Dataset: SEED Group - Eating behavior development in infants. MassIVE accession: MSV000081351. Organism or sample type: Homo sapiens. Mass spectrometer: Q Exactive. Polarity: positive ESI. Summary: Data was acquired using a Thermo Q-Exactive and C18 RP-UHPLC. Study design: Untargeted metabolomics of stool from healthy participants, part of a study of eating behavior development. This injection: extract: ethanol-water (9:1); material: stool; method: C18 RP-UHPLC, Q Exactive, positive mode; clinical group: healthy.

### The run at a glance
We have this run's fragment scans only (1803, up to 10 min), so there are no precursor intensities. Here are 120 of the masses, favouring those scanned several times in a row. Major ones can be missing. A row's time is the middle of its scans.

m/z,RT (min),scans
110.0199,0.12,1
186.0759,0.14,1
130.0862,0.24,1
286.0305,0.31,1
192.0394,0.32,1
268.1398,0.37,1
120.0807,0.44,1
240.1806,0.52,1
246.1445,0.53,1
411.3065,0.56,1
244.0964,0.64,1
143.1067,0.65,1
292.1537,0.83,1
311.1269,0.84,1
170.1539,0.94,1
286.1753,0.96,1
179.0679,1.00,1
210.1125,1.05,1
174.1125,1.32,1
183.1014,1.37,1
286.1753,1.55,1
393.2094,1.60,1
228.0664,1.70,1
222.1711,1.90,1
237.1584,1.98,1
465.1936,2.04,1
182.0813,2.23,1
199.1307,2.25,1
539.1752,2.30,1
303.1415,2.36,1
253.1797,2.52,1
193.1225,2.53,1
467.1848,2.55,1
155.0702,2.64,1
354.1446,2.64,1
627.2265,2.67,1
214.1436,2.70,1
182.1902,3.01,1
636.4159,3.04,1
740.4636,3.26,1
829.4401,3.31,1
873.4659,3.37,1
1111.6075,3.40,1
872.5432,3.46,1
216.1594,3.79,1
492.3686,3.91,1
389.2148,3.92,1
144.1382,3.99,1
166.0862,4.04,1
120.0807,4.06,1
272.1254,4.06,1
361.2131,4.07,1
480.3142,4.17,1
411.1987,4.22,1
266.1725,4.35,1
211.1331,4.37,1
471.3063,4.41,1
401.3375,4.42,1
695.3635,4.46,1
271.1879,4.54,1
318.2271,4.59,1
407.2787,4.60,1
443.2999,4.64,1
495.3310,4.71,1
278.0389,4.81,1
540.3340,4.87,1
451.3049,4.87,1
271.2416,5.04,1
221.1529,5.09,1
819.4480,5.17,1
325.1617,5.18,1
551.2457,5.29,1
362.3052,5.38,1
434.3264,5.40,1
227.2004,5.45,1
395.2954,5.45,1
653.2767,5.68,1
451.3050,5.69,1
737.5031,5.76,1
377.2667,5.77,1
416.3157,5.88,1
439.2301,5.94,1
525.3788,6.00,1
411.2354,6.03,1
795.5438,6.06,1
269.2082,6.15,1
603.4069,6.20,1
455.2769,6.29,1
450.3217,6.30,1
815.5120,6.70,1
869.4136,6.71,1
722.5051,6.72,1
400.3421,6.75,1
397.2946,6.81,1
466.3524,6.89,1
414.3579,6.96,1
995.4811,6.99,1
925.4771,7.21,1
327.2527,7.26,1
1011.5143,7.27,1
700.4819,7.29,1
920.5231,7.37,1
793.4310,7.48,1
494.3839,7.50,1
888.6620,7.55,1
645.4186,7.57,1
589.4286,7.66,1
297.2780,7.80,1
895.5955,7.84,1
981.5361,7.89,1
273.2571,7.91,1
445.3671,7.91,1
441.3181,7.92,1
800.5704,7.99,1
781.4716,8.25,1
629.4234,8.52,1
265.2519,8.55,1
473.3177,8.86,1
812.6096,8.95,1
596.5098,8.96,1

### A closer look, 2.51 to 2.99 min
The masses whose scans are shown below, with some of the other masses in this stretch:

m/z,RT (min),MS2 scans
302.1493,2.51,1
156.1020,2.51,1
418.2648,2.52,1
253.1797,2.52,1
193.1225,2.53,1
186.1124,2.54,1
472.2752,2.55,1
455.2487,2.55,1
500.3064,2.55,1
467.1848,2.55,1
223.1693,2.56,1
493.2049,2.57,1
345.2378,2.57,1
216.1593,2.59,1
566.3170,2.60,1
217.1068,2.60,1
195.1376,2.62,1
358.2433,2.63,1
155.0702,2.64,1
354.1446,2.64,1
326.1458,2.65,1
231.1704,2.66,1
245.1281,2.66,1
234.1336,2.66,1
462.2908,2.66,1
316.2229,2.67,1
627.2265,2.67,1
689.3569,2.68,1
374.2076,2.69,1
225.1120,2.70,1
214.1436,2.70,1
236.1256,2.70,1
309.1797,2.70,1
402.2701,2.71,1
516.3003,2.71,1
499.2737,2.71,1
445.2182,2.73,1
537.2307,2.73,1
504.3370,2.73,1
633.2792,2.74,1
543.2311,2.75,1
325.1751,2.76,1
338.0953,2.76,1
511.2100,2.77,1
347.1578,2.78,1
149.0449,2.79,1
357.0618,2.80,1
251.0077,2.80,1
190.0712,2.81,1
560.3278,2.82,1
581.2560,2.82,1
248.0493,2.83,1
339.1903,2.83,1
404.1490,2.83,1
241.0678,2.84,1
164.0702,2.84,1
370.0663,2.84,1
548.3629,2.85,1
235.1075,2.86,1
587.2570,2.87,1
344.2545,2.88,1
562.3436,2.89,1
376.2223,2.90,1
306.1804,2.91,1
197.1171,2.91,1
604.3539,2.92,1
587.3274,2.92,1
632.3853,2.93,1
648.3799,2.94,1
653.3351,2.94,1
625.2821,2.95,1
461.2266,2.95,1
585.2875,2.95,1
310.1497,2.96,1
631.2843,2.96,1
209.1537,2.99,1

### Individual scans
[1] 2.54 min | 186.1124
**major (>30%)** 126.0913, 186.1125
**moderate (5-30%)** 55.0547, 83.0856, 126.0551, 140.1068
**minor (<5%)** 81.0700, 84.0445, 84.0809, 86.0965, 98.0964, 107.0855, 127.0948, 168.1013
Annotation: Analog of Levetiracetam acid (CCC(C(=O)O)N1CCCC1=O); mass difference +14.0157, +CH2. So [M+H]+ of C9H15NO3. The scaffold is a hypothesis.
Fragment ions: 55.0547 C4H7+ | 84.0809 C5H10N+ | 98.0964 C6H12N+ (loss of C3H4O3) | 126.0913 C7H12NO+ (loss of C2H4O2) | 140.1068 C8H14NO+ (loss of CH2O2) | 168.1013 C9H14NO2+ (loss of H2O) | 186.1125 precursor

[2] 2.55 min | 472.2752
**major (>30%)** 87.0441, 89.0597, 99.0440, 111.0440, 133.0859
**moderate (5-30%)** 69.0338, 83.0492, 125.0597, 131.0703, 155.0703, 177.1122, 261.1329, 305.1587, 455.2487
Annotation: Ion C20H42NO11+, likely [M+NH4]+ of C20H38O11; structure open. (p = 0.97).
Chance of each structure for C20H38O11 [M+NH4]+: OCCOCCOCCOCCOC1COC2C(OCCOCCOCCO)COC12 (in silico), p=12% | OCCOCCOCCOCCOC=COC=COCCOCCOCCOCCO (in silico), p=3% | none of these, p=85%
Fragment ions: 69.0338 C4H5O+ | 83.0492 C5H7O+ | 87.0441 C4H7O2+ | 89.0597 C4H9O2+ | 99.0440 C5H7O2+ | 111.0440 C6H7O2+ | 125.0597 C7H9O2+ | 131.0703 C6H11O3+ | 133.0859 C6H13O3+ | 155.0703 C8H11O3+ | 177.1122 C8H17O4+ | 455.2487 C20H39O11+ (loss of NH3)

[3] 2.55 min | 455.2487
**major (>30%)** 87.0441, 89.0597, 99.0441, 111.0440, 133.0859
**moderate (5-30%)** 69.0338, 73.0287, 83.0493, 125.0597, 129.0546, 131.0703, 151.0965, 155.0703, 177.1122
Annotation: Appears at about the same time as scan 2, and the two masses fit one molecule, C20H38O11, as [M+NH4]+ there and [M+H]+ here. That would make the ion C20H39O11+.
Fragment ions: 69.0338 C4H5O+ | 73.0287 C3H5O2+ | 83.0493 C5H7O+ | 87.0441 C4H7O2+ | 89.0597 C4H9O2+ | 99.0441 C5H7O2+ | 111.0440 C6H7O2+ | 125.0597 C7H9O2+ | 129.0546 C6H9O3+ | 131.0703 C6H11O3+ | 133.0859 C6H13O3+ | 151.0965 C6H15O4+ | 155.0703 C8H11O3+ | 177.1122 C8H17O4+

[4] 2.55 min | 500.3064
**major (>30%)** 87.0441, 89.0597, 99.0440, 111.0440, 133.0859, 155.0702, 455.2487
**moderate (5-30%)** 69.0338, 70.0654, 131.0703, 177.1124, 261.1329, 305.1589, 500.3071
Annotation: Ion formula probably C22H46NO11+. (p = 0.64).
Chance of each structure for C22H42O11 [M+NH4]+: CCOCCOCCOCCOC1COC2C(OCCOCCOCCOCCO)COC12 (in silico), p=12% | none of these, p=88%
Fragment ions: 69.0338 C4H5O+ | 87.0441 C4H7O2+ | 89.0597 C4H9O2+ | 99.0440 C5H7O2+ | 111.0440 C6H7O2+ | 131.0703 C6H11O3+ | 133.0859 C6H13O3+ | 155.0702 C8H11O3+ | 177.1124 C8H17O4+ | 261.1329 C12H21O6+ | 455.2487 C20H39O11+ (loss of C2H7N) | 500.3071 precursor

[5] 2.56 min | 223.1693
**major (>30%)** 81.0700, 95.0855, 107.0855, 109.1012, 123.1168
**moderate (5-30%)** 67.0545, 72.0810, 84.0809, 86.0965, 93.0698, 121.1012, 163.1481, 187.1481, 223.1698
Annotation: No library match. No confident formula. Mass differences fit C2H4O2 to 163.1481. By mass alone: 163.1481 C12H19+, 123.1168 C9H15+, 109.1012 C8H13+, 107.0855 C8H11+, 95.0855 C7H11+, 93.0698 C7H9+, 86.0965 C5H12N+, 81.0700 C6H9+, 72.0810 C4H10N+, 67.0545 C5H7+.

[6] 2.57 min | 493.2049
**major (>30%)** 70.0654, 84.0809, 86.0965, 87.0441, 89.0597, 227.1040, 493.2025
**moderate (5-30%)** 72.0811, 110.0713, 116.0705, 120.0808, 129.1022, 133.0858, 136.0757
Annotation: Comes out with scan 2, and the two masses fit one molecule, C20H38O11, as [M+NH4]+ there and [M+K]+ here. Without that clue: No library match. No confident formula. By mass alone: 120.0808 C8H10N+, 116.0705 C5H10NO2+, 89.0597 C4H9O2+, 87.0441 C4H7O2+, 86.0965 C5H12N+, 84.0809 C5H10N+, 72.0811 C4H10N+, 70.0654 C4H8N+.

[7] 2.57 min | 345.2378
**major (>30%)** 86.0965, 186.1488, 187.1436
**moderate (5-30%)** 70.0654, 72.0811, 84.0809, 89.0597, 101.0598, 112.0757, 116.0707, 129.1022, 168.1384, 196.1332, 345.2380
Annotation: Ion C17H33N2O5+, likely [M+H]+ of C17H32N2O5; structure open. (p = 0.90). Likely class: Carboxylic acids and derivatives.
Fragment ions: 70.0654 C4H8N+ | 72.0811 C4H10N+ | 84.0809 C5H10N+ | 86.0965 C5H12N+ | 101.0598 C5H9O2+ | 112.0757 C6H10NO+ | 116.0707 C5H10NO2+ | 129.1022 C6H13N2O+ | 168.1384 C10H18NO+ | 186.1488 C10H20NO2+ | 187.1436 C9H19N2O2+ | 196.1332 C11H18NO2+ | 345.2380 precursor

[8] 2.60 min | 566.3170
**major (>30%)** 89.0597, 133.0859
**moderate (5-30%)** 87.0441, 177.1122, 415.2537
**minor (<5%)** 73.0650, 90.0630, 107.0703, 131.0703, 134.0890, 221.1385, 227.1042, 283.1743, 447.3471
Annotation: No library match. Formula candidates: C26H48NO12+ 0.79. If right, neutral C26H44O12, [M+NH4]+. Assuming C26H48NO12+: fragments: 415.2537 C18H39O10+, 177.1122 C8H17O4+, 133.0859 C6H13O3+, 89.0597 C4H9O2+, 87.0441 C4H7O2+.

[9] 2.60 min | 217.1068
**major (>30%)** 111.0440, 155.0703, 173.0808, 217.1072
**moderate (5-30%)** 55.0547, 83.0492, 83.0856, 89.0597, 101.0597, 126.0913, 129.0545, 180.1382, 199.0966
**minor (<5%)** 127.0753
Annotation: Composition C10H17O5+; not identified further. (p = 0.99).
Fragment ions: 55.0547 C4H7+ | 83.0492 C5H7O+ | 83.0856 C6H11+ | 89.0597 C4H9O2+ | 101.0597 C5H9O2+ | 111.0440 C6H7O2+ | 127.0753 C7H11O2+ (loss of C3H6O3) | 129.0545 C6H9O3+ (loss of C4H8O2) | 155.0703 C8H11O3+ (loss of C2H6O2) | 173.0808 C8H13O4+ (loss of C2H4O) | 199.0966 C10H15O4+ (loss of H2O) | 217.1072 precursor

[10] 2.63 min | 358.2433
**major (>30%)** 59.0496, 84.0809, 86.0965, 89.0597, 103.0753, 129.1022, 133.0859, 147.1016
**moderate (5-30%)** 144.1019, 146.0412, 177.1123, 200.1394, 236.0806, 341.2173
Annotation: Composition C15H36NO8+; not identified further. (p = 1.00). Likely class: Organooxygen compounds.
Fragment ions: 59.0496 C3H7O+ | 89.0597 C4H9O2+ | 103.0753 C5H11O2+ | 133.0859 C6H13O3+ | 147.1016 C7H15O3+ | 177.1123 C8H17O4+ | 341.2173 C15H33O8+ (loss of NH3)

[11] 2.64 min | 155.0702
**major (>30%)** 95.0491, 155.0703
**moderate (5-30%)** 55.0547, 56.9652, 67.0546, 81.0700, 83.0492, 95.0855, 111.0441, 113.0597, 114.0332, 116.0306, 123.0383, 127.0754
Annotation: Composition C8H11O3+; not identified further. May be an in-source fragment. (p = 0.98).
Fragment ions: 55.0547 C4H7+ | 67.0546 C5H7+ (loss of C3H4O3) | 81.0700 C6H9+ (loss of C2H2O3) | 83.0492 C5H7O+ (loss of C3H4O2) | 95.0491 C6H7O+ (loss of C2H4O2) | 111.0441 C6H7O2+ (loss of C2H4O) | 113.0597 C6H9O2+ (loss of C2H2O) | 127.0754 C7H11O2+ (loss of CO) | 155.0703 precursor

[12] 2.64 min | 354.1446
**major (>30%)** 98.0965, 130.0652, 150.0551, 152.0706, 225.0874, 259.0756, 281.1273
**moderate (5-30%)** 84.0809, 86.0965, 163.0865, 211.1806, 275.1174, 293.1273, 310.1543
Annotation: Ion formula probably C19H20N3O4+. (p = 0.58).
Chance of each structure for C19H19N3O4 [M+H]+: Cc1ncc(CO)c(C2NC(C(=O)O)Cc3c2[nH]c2ccccc32)c1O, p=44% | none of these, p=56%
Fragment ions: 84.0809 C5H10N+ | 86.0965 C5H12N+ | 98.0965 C6H12N+ | 130.0652 C9H8N+ | 150.0551 C8H8NO2+ | 152.0706 C8H10NO2+ | 163.0865 C9H11N2O+ | 225.0874 C10H13N2O4+ | 259.0756 C18H11O2+ | 275.1174 C18H15N2O+ (loss of CH5NO3) | 281.1273 C17H17N2O2+ (loss of C2H3NO2) | 293.1273 C18H17N2O2+ (loss of CH3NO2) | 310.1543 C18H20N3O2+ (loss of CO2)

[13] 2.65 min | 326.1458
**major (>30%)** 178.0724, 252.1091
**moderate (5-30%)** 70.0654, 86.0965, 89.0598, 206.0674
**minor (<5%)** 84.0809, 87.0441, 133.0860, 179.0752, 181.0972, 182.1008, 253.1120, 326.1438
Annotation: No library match. No confident formula. By mass alone: 89.0598 C4H9O2+, 86.0965 C5H12N+, 70.0654 C4H8N+.

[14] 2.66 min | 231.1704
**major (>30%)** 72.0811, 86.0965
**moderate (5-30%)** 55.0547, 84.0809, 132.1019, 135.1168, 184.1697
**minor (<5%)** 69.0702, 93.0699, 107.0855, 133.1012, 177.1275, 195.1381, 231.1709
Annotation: Tentative: ValylIsoleucine (C11H22N2O3, [M+H]+), CCC(C)C(NC(=O)C(N)C(C)C)C(=O)O, or a close isomer. Compound class: Organic acids and derivatives > Carboxylic acids and derivatives.
Fragment ions: 55.0547 C4H7+ | 72.0811 C4H10N+ | 84.0809 C5H10N+ | 86.0965 C5H12N+ | 132.1019 C6H14NO2+ (loss of C5H9NO) | 231.1709 precursor

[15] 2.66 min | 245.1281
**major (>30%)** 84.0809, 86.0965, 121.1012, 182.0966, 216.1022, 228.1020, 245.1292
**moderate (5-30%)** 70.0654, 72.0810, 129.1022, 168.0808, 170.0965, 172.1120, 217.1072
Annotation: Composition C14H17N2O2+; not identified further. (p = 0.92).
Fragment ions: 70.0654 C4H8N+ | 72.0810 C4H10N+ | 84.0809 C5H10N+ | 86.0965 C5H12N+ | 129.1022 C6H13N2O+ | 168.0808 C12H10N+ (loss of C2H7NO2) | 170.0965 C12H12N+ (loss of C2H5NO2) | 172.1120 C12H14N+ (loss of C2H3NO2) | 182.0966 C13H12N+ (loss of CH5NO2) | 216.1022 C13H14NO2+ (loss of CH3N) | 228.1020 C14H14NO2+ (loss of NH3) | 245.1292 precursor

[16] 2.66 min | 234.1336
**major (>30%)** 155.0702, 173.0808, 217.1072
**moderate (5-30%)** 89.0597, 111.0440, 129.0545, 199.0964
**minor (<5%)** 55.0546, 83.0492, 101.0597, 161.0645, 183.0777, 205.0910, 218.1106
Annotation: Composition C10H20NO5+; not identified further. (p = 1.00).
Fragment ions: 89.0597 C4H9O2+ | 101.0597 C5H9O2+ | 111.0440 C6H7O2+ | 129.0545 C6H9O3+ | 155.0702 C8H11O3+ | 173.0808 C8H13O4+ (loss of C2H7NO) | 199.0964 C10H15O4+ (loss of H2O + NH3) | 217.1072 C10H17O5+ (loss of NH3)

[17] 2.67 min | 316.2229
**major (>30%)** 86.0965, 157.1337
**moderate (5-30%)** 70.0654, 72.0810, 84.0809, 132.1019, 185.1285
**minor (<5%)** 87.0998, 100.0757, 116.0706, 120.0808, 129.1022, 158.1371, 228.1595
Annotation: Ion C15H30N3O4+, likely [M+H]+ of C15H29N3O4; structure open. (p = 0.98).
Chance of each structure for C15H29N3O4 [M+H]+: Ala-Ile-Ile, CCC(C)C(NC(=O)C(NC(=O)C(C)N)C(C)CC)C(=O)O, p=8% | Ala-Ile-Leu, CCC(C)C(NC(=O)C(C)N)C(=O)NC(CC(C)C)C(=O)O, p=6% | Ala-Leu-Ile, CCC(C)C(NC(=O)C(CC(C)C)NC(=O)C(C)N)C(=O)O, p=5% | Ala-Leu-Leu, CC(C)CC(NC(=O)C(CC(C)C)NC(=O)C(C)N)C(=O)O, p=3% | none of these, p=78%
Fragment ions: 70.0654 C4H8N+ | 72.0810 C4H10N+ | 84.0809 C5H10N+ | 86.0965 C5H12N+ | 132.1019 C6H14NO2+ | 157.1337 C8H17N2O+ | 185.1285 C9H17N2O2+ | 228.1595 C12H22NO3+ (loss of C3H8N2O)

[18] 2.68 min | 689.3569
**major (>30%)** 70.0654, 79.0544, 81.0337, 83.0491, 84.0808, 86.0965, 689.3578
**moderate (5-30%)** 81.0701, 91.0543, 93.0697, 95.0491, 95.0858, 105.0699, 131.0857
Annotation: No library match. No confident formula. By mass alone: 131.0857 C10H11+, 105.0699 C8H9+, 95.0858 C7H11+, 93.0697 C7H9+, 91.0543 C7H7+, 86.0965 C5H12N+, 84.0808 C5H10N+, 81.0701 C6H9+, 81.0337 C5H5O+, 79.0544 C6H7+, 70.0654 C4H8N+.

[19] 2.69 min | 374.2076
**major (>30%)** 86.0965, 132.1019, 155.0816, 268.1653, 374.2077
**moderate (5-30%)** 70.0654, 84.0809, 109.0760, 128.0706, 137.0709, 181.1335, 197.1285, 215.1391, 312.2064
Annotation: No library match. Formula candidates: C20H28N3O4+ 0.80. If right, neutral C20H27N3O4, [M+H]+. Assuming C20H28N3O4+: assigned ions: 312.2064 C19H26N3O+, 268.1653 C13H22N3O3+, 215.1391 C10H19N2O3+, 197.1285 C10H17N2O2+, 181.1335 C10H17N2O+, 155.0816 C7H11N2O2+, 137.0709 C7H9N2O+, 132.1019 C6H14NO2+, 128.0706 C6H10NO2+, 109.0760 C6H9N2+, 86.0965 C5H12N+, 84.0809 C5H10N+, 70.0654 C4H8N+.

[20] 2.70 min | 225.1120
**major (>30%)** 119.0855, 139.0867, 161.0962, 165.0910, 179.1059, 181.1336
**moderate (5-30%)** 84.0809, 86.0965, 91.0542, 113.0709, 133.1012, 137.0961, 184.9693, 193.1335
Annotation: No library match. No confident formula. Mass differences fit CH2O2 to 179.1059, C2H4O2 to 165.0910, CH2O2 + H2O to 161.0962. By mass alone: 133.1012 C10H13+, 119.0855 C9H11+, 91.0542 C7H7+, 86.0965 C5H12N+, 84.0809 C5H10N+.

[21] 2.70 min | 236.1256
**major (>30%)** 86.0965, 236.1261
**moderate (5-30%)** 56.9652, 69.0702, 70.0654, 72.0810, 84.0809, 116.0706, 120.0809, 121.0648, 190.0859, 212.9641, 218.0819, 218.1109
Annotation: Composition C11H19NNaO3+; not identified further. Another ion of the same compound would help confirm this. (p = 0.98).
Fragment ions: 69.0702 C5H9+ | 70.0654 C4H8N+ | 72.0810 C4H10N+ | 84.0809 C5H10N+ | 86.0965 C5H12N+ | 116.0706 C5H10NO2+ | 120.0809 C8H10N+ | 121.0648 C8H9O+ | 236.1261 precursor

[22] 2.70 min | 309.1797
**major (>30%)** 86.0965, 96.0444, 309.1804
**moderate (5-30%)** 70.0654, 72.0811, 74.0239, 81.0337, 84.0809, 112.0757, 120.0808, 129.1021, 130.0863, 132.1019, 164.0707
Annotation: Formula only (level 4): C16H24N2O4, [M+H]+.
Fragment ions: 70.0654 C4H8N+ | 72.0811 C4H10N+ | 74.0239 C2H4NO2+ | 81.0337 C5H5O+ | 84.0809 C5H10N+ | 86.0965 C5H12N+ | 96.0444 C5H6NO+ | 112.0757 C6H10NO+ | 120.0808 C8H10N+ | 129.1021 C6H13N2O+ | 130.0863 C6H12NO2+ | 132.1019 C6H14NO2+ | 164.0707 C9H10NO2+ | 309.1804 precursor

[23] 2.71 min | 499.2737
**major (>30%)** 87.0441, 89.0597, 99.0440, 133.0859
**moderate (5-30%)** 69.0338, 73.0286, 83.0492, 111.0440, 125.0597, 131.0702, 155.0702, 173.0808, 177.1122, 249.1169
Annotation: Composition C22H43O12+; not identified further. (p = 0.99).
Fragment ions: 69.0338 C4H5O+ | 73.0286 C3H5O2+ | 83.0492 C5H7O+ | 87.0441 C4H7O2+ | 89.0597 C4H9O2+ | 99.0440 C5H7O2+ | 111.0440 C6H7O2+ | 125.0597 C7H9O2+ | 131.0702 C6H11O3+ | 133.0859 C6H13O3+ | 155.0702 C8H11O3+ | 173.0808 C8H13O4+ | 177.1122 C8H17O4+

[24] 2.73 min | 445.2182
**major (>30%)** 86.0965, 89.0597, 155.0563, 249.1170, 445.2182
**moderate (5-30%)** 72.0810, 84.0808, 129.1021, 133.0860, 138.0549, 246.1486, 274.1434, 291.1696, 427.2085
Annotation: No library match. No confident formula. Mass differences fit H2O to 427.2085. By mass alone: 89.0597 C4H9O2+, 86.0965 C5H12N+, 84.0808 C5H10N+, 72.0810 C4H10N+.

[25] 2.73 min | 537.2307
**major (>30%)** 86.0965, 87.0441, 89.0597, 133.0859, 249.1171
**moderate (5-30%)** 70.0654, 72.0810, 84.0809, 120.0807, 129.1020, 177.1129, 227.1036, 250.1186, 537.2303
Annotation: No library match. No confident formula. By mass alone: 120.0807 C8H10N+, 89.0597 C4H9O2+, 87.0441 C4H7O2+, 86.0965 C5H12N+, 84.0809 C5H10N+, 72.0810 C4H10N+, 70.0654 C4H8N+.

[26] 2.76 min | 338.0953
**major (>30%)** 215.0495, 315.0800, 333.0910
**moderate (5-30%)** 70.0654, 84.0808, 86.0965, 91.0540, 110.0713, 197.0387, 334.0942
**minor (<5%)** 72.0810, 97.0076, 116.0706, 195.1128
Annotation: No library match. No confident formula. By mass alone: 91.0540 C7H7+, 86.0965 C5H12N+, 84.0808 C5H10N+, 70.0654 C4H8N+.

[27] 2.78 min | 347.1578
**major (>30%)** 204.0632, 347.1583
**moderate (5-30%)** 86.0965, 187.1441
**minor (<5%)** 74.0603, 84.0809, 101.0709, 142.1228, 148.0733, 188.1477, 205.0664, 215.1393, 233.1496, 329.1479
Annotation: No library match. Formula candidates: C16H24N2NaO5+ 0.19. By mass alone: 101.0709 C4H9N2O+, 86.0965 C5H12N+, 74.0603 C3H8NO+.

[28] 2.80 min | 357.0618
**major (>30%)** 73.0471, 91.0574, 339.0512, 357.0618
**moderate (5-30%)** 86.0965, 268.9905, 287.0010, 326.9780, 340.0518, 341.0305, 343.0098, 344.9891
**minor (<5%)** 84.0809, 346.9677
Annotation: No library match. No confident formula. Mass differences fit H2O to 339.0512. By mass alone: 86.0965 C5H12N+.

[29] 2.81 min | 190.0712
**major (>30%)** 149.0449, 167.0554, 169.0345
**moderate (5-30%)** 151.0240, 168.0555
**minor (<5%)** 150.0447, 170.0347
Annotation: Likely siloxane background ion. (p = 0.95)

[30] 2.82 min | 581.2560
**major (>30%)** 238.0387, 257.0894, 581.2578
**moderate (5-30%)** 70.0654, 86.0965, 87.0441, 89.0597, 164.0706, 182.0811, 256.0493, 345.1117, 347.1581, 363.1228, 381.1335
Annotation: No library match. No confident formula. By mass alone: 89.0597 C4H9O2+, 87.0441 C4H7O2+, 86.0965 C5H12N+, 70.0654 C4H8N+.

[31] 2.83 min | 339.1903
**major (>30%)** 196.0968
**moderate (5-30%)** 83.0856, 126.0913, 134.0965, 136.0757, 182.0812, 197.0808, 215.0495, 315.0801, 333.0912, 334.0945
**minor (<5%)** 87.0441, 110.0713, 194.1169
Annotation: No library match. No confident formula. By mass alone: 134.0965 C9H12N+, 83.0856 C6H11+.

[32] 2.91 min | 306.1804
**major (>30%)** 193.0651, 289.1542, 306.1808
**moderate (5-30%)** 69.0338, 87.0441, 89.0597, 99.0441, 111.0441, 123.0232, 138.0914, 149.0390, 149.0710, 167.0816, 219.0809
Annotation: Ion formula probably C16H24N3O3+. This scan alone may not settle the call. (p = 0.82).
Fragment ions: 69.0338 C4H5O+ | 87.0441 C4H7O2+ | 99.0441 C5H7O2+ | 111.0441 C6H7O2+ | 138.0914 C8H12NO+ | 149.0710 C8H9N2O+ | 167.0816 C8H11N2O2+ | 289.1542 C16H21N2O3+ (loss of NH3) | 306.1808 precursor

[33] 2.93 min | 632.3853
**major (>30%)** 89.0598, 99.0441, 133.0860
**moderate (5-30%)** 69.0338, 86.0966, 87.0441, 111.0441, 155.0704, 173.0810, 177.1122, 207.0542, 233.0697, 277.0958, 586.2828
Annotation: Ion formula probably C28H58NO14+. This spectrum alone may not be enough to confirm it. (p = 0.56).
Chance of each structure for C28H54O14 [M+NH4]+: CCCCCC(=O)OCCOCCOCCOCCOCCOCCOCCOCCOCCOCCOCC(=O)O, p=30% | none of these, p=70%
Fragment ions: 69.0338 C4H5O+ | 87.0441 C4H7O2+ | 89.0598 C4H9O2+ | 99.0441 C5H7O2+ | 111.0441 C6H7O2+ | 133.0860 C6H13O3+ | 155.0704 C8H11O3+ | 173.0810 C8H13O4+ | 177.1122 C8H17O4+ | 233.0697 C12H11NO4+•

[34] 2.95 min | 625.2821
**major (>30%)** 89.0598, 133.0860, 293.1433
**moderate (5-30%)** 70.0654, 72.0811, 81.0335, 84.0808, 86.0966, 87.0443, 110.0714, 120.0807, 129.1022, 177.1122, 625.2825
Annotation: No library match. No confident formula. By mass alone: 133.0860 C6H13O3+, 120.0807 C8H10N+, 89.0598 C4H9O2+, 87.0443 C4H7O2+, 86.0966 C5H12N+, 84.0808 C5H10N+, 72.0811 C4H10N+, 70.0654 C4H8N+.

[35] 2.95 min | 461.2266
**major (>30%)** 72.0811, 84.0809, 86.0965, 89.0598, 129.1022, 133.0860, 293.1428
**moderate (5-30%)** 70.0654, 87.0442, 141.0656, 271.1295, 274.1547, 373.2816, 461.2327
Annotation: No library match. Formula candidates: C24H33N2O7+ 0.31. By mass alone: 141.0656 C6H9N2O2+, 89.0598 C4H9O2+, 87.0442 C4H7O2+, 86.0965 C5H12N+, 84.0809 C5H10N+, 72.0811 C4H10N+, 70.0654 C4H8N+.

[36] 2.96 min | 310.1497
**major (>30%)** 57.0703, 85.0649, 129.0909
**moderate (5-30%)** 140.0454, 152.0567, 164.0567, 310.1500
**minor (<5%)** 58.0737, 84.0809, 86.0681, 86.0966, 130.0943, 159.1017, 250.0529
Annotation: Ion C13H20N5O4+, likely [M+H]+ of C13H19N5O4; structure open. (p = 0.71).
Chance of each structure for C13H19N5O4 [M+H]+: 2-[(2-amino-6-oxo-1H-purin-9-yl)methoxy]ethyl pentanoate, CCCCC(=O)OCCOCn1cnc2c(=O)[nH]c(N)nc21, p=29% | CC(C)(C)C(=O)OCCOCn1cnc2c(=O)[nH]c(N)nc21, p=10% | CC(C)CC(=O)OCCOCn1cnc2c(=O)[nH]c(N)nc21, p=6% | none of these, p=55%
Fragment ions: 57.0703 C4H9+ | 85.0649 C5H9O+ | 129.0909 C7H13O2+ | 140.0454 C5H6N3O2+ | 152.0567 C5H6N5O+ | 164.0567 C6H6N5O+ | 310.1500 precursor

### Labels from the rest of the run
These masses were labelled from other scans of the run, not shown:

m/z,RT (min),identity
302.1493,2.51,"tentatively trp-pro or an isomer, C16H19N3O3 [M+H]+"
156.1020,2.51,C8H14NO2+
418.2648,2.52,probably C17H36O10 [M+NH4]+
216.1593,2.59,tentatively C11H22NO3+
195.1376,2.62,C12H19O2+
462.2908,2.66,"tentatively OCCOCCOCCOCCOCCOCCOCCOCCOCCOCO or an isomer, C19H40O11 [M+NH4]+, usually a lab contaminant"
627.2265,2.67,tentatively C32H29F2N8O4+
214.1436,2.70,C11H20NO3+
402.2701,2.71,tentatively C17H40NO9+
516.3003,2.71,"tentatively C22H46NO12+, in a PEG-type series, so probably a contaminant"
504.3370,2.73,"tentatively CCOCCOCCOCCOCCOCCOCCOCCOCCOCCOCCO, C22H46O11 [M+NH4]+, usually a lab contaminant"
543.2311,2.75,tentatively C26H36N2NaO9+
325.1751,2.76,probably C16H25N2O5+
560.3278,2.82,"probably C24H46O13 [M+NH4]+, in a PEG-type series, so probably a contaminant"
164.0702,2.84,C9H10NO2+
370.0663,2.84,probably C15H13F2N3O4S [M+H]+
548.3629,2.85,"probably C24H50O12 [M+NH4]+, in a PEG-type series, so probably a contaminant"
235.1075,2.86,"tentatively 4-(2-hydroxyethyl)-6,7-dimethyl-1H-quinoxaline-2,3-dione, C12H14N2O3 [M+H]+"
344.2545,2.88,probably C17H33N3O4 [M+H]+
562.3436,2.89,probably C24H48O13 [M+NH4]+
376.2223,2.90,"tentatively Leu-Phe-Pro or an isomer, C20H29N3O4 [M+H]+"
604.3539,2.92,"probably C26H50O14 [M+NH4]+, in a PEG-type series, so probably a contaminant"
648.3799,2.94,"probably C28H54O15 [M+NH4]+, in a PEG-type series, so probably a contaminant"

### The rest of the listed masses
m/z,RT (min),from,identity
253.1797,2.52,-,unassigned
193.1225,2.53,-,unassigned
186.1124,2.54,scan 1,probably C9H15NO3 [M+H]+
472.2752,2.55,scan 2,probably C20H38O11 [M+NH4]+
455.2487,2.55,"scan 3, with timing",probably [M+H]+ of the molecule that gives 472.2752 (C20H38O11)
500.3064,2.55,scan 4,tentatively C22H46NO11+
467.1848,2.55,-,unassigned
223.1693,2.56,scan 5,unassigned
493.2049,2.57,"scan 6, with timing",probably [M+K]+ of the molecule that gives 472.2752 (C20H38O11)
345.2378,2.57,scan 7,probably C17H32N2O5 [M+H]+
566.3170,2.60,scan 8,unassigned
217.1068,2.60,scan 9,C10H17O5+
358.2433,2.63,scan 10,C15H36NO8+
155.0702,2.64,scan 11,C8H11O3+
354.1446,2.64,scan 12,tentatively C19H20N3O4+
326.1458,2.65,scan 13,unassigned
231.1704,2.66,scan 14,"tentatively ValylIsoleucine or an isomer, C11H22N2O3 [M+H]+"
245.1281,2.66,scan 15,C14H17N2O2+
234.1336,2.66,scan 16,C10H20NO5+
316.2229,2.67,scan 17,probably C15H29N3O4 [M+H]+
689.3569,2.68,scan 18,unassigned
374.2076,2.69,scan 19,unassigned
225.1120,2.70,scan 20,unassigned
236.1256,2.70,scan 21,probably C11H19NNaO3+
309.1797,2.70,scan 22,probably C16H24N2O4 [M+H]+
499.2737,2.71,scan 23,C22H43O12+
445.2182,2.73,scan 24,unassigned
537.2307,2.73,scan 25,unassigned
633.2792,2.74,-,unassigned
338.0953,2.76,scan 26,unassigned
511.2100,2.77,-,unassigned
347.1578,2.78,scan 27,unassigned
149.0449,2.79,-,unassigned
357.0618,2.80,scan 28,unassigned
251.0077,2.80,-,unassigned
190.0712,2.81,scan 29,probably a siloxane background ion
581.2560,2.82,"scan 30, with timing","probably [M+K]+ of the molecule that gives 560.3278 (C24H46O13), in a PEG-type series, so probably a contaminant"
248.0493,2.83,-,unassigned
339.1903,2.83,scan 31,unassigned
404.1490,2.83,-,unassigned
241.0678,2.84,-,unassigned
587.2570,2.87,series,"probably an ethoxylated polymer, one of a series with steps of C2H4O"
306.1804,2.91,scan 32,tentatively C16H24N3O3+
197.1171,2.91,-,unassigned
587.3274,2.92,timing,"probably [M+H]+ of the molecule that gives 604.3539 (C26H50O14), in a PEG-type series, so probably a contaminant"
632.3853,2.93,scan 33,tentatively C28H58NO14+
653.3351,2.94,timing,"probably [M+Na]+ of the molecule that gives 648.3799 (C28H54O15), in a PEG-type series, so probably a contaminant"
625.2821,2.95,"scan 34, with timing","probably [M+K]+ of the molecule that gives 604.3539 (C26H50O14), in a PEG-type series, so probably a contaminant"
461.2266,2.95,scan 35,unassigned
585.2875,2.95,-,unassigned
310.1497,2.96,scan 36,probably C13H19N5O4 [M+H]+
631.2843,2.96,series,"probably an ethoxylated polymer, one of a series with steps of C2H4O"
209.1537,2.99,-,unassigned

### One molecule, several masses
- At 2.55 min, 3 masses probably come from one molecule, C20H38O11: 472.2752 [M+NH4]+, 455.2487 [M+H]+ and 493.2049 [M+K]+.
- At 2.82 min, 2 masses probably come from one molecule, C24H46O13, in a PEG-type series, so probably a contaminant: 560.3278 [M+NH4]+ and 581.2560 [M+K]+.
- At 2.92 min, 3 masses probably come from one molecule, C26H50O14, in a PEG-type series, so probably a contaminant: 604.3539 [M+NH4]+, 587.3274 [M+H]+ and 625.2821 [M+K]+.
- At 2.94 min, 2 masses probably come from one molecule, C28H54O15, in a PEG-type series, so probably a contaminant: 648.3799 [M+NH4]+ and 653.3351 [M+Na]+.